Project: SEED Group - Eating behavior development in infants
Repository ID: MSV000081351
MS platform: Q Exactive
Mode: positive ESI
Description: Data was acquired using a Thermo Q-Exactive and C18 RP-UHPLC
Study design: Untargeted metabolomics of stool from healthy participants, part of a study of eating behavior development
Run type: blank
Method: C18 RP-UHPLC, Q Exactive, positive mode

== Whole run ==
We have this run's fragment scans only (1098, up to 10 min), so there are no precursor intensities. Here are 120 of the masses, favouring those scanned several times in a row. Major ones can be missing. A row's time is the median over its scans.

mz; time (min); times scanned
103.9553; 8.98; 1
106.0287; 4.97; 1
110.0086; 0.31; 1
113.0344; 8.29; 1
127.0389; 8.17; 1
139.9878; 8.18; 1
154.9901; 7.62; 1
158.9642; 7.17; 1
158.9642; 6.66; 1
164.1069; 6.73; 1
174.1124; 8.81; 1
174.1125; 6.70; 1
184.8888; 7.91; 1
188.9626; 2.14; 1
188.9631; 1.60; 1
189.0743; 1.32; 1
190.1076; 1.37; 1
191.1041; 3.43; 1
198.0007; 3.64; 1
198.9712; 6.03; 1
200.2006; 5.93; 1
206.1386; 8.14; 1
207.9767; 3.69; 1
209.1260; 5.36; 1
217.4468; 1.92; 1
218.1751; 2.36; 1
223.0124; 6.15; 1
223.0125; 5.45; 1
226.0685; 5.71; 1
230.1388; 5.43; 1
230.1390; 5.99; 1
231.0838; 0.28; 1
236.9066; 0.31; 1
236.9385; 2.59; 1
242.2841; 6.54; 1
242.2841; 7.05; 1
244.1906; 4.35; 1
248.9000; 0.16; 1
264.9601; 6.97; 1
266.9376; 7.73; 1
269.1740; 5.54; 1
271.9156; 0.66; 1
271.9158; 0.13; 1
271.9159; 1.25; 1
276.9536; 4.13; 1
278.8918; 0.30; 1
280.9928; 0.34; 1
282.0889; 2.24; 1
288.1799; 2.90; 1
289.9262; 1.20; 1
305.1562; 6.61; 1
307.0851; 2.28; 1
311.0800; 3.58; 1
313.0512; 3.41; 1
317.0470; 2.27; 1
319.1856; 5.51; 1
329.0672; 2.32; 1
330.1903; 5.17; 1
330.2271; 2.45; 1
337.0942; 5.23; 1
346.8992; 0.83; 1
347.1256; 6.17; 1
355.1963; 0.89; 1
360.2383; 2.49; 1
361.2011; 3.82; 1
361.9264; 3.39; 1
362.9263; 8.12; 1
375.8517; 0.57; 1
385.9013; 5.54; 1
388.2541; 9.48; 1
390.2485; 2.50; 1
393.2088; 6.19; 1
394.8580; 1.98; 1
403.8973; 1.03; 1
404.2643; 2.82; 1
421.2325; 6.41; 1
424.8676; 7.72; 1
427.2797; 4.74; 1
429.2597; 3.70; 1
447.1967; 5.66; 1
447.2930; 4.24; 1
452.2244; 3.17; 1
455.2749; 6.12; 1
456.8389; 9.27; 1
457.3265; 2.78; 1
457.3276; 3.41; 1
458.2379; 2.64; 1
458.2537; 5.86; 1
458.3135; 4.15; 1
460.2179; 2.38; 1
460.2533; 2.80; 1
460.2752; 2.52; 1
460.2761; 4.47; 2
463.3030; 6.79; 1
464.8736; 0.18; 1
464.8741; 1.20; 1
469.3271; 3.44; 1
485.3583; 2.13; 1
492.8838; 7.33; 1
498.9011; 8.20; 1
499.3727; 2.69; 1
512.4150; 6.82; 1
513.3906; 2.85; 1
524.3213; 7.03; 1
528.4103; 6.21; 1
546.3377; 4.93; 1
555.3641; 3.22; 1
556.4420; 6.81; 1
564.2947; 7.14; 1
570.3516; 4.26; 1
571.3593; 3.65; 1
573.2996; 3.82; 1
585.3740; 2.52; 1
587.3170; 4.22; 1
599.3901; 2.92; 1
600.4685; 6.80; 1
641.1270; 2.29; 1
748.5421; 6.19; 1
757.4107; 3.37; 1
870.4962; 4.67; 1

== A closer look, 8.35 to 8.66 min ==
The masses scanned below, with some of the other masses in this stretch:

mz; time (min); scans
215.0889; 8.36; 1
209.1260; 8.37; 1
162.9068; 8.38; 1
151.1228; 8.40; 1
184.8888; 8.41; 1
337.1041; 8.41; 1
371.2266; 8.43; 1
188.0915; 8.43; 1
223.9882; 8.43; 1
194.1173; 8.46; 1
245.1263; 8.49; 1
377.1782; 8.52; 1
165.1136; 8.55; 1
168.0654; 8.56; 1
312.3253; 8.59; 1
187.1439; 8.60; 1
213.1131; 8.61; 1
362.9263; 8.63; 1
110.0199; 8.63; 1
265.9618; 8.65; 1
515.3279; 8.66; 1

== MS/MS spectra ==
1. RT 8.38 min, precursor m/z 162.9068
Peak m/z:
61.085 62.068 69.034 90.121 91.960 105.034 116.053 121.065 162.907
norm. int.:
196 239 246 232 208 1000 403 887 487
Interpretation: Unknown.

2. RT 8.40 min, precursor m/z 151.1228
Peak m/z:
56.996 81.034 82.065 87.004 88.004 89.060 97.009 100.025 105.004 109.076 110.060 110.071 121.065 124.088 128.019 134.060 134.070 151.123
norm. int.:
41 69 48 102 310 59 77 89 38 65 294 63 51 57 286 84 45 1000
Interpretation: Tentative composition C9H15N2+.

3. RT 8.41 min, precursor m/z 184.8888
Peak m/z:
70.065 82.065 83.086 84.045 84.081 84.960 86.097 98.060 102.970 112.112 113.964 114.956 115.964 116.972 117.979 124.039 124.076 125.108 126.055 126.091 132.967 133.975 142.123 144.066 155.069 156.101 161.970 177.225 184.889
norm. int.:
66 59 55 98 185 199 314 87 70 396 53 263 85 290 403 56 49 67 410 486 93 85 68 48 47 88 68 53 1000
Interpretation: Not annotated.

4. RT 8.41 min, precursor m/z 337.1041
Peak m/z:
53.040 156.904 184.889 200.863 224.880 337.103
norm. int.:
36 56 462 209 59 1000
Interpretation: The ion is C18H18NaO5+. This ion alone may not settle the call.

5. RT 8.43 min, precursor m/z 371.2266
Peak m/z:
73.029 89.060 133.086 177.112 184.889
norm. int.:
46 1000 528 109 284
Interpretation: Likely Octaethylene glycol, OCCOCCOCCOCCOCCOCCOCCOCCO (C16H34O9, [M+H]+). Likely class: Organooxygen compounds.
Structure candidates for C16H34O9 [M+H]+, most likely first: Octaethylene glycol, OCCOCCOCCOCCOCCOCCOCCOCCO: 0.89; something else: 0.11
Fragment ions: 73.029 C3H5O2+; 89.060 C4H9O2+ (piece *CCOCCO); 133.086 C6H13O3+ (piece *CCOCCOCCO); 177.112 C8H17O4+ (piece *CCOCCOCCOCCO)

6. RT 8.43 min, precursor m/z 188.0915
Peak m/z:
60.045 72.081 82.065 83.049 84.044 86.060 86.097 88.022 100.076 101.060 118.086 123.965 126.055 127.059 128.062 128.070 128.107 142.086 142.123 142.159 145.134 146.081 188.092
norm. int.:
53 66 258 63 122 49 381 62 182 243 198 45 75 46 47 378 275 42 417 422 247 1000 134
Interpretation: Ion C8H14NO4+, likely [M+H]+ of C8H13NO4; structure open.
Fragment ions: 60.045 C2H6NO+; 72.081 C4H10N+; 82.065 C5H8N+; 83.049 C5H7O+; 84.044 C4H6NO+; 86.060 C4H8NO+; 86.097 C5H12N+; 100.076 C5H10NO+ loss of C3H4O3; 101.060 C5H9O2+ loss of C3H5NO2; 118.086 C5H12NO2+ loss of C3H2O2; 126.055 C6H8NO2+ loss of C2H6O2; 128.070 C6H10NO2+ loss of C2H4O2; 142.086 C7H12NO2+ loss of CH2O2; 146.081 C6H12NO3+ loss of C2H2O; 188.092 precursor

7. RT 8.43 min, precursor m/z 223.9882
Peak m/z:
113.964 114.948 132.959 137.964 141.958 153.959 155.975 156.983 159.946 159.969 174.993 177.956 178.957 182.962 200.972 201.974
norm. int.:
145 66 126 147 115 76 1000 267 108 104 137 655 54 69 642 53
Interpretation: Reads as inorganic or metal-containing ion.

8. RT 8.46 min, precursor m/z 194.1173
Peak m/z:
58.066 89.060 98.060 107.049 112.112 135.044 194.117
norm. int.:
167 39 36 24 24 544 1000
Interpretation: Tentatively (4-carboxyphenyl)methyl-trimethylazanium, C[N+](C)(C)Cc1ccc(C(=O)O)cc1 (C11H16NO2, [M]+).
Structure candidates for C11H16NO2 [M]+, most likely first: (4-carboxyphenyl)methyl-trimethylazanium, C[N+](C)(C)Cc1ccc(C(=O)O)cc1: 0.56; (3-carboxyphenyl)methyl-trimethylazanium, C[N+](C)(C)Cc1cccc(C(=O)O)c1: 0.06; something else: 0.38
Fragment ions: 58.066 C3H8N+; 98.060 C5H8NO+ loss of C6H8O; 107.049 C7H7O+ loss of C4H9NO; 112.112 C7H14N+ loss of C4H2O2; 135.044 C8H7O2+ loss of C3H9N; 194.117 precursor

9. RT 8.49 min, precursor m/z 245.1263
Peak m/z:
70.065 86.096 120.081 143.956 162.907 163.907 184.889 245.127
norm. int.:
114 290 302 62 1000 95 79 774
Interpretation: Low-mass fragments fit 120.081 C8H10N+, 86.096 C5H12N+, 70.065 C4H8N+.

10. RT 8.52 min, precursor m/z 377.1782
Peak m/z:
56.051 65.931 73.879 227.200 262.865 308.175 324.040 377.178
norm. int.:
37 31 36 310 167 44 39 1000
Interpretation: Tentative composition C15H30NaO9+. This ion alone may not settle the call.

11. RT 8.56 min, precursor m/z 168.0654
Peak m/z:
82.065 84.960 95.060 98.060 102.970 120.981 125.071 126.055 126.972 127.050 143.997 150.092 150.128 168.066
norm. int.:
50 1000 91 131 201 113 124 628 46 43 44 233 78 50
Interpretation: The ion is C8H10NO3+. Much of the strong signal is not assigned to this ion.

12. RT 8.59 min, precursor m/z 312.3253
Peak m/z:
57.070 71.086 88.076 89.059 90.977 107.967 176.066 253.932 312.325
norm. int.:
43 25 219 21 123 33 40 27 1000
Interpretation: Tentative composition C20H42NO+.
Structure candidates for C20H41NO [M+H]+, most likely first: 4-hexadecylmorpholine, CCCCCCCCCCCCCCCCN1CCOCC1: 0.06; N-hexadecylbutanamide, CCCCCCCCCCCCCCCCNC(=O)CCC: 0.04; something else: 0.90
Fragment ions: 57.070 C4H9+; 71.086 C5H11+; 88.076 C4H10NO+; 312.325 precursor

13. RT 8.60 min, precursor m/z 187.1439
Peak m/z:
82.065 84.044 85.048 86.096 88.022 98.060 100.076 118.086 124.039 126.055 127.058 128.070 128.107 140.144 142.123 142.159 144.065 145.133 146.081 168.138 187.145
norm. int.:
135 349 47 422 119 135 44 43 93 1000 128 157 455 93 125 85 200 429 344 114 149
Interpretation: Ion C9H19N2O2+, likely [M+H]+ of C9H18N2O2; structure open. Likely class: Carboxylic acids and derivatives.
Structure candidates for C9H18N2O2 [M+H]+, most likely first: N-(5-acetamidopentyl)acetamide, CC(=O)NCCCCCNC(C)=O: 0.23; something else: 0.77
Fragment ions: 82.065 C5H8N+; 84.044 C4H6NO+; 86.096 C5H12N+; 98.060 C5H8NO+ loss of C4H11NO; 100.076 C5H10NO+ loss of C4H9NO; 118.086 C5H12NO2+ loss of C4H7N; 128.070 C6H10NO2+ loss of C3H9N; 128.107 C7H14NO+ loss of C2H5NO; 142.123 C8H16NO+ loss of CH3NO; 145.133 C7H17N2O+ loss of C2H2O; 187.145 precursor

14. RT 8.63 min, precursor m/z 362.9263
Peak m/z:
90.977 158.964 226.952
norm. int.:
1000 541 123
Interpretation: Reads as salt cluster ion.

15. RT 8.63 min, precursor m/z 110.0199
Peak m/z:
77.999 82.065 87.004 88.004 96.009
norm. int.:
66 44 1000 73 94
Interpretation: Reads as inorganic or metal-containing ion. This scan alone may not settle the call.

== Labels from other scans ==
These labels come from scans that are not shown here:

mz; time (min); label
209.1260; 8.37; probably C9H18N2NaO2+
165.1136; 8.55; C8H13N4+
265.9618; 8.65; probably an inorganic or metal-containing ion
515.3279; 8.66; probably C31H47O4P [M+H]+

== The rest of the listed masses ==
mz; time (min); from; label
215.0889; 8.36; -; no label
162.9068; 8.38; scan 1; no label
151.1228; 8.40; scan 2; tentatively C9H15N2+
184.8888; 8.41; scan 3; no label
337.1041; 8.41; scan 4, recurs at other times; probably C18H18NaO5+ (perhaps background, or a peak's tail)
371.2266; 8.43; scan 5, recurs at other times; likely Octaethylene glycol, C16H34O9 [M+H]+, usually a lab contaminant (perhaps background, or a peak's tail)
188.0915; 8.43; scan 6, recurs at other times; probably C8H13NO4 [M+H]+ (perhaps background, or a peak's tail)
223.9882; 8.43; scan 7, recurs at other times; probably an inorganic or metal-containing ion (perhaps background, or a peak's tail)
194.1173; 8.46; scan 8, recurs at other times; tentatively (4-carboxyphenyl)methyl-trimethylazanium, C11H16NO2 [M]+, usually a lab contaminant (perhaps background, or a peak's tail)
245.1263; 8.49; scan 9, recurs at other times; no label (perhaps background, or a peak's tail)
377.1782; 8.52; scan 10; tentatively C15H30NaO9+
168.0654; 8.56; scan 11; probably C8H10NO3+ (the spectrum may be mixed)
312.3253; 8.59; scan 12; tentatively C20H42NO+
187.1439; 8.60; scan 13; probably C9H18N2O2 [M+H]+
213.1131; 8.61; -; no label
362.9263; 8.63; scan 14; probably a salt cluster ion
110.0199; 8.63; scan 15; probably an inorganic or metal-containing ion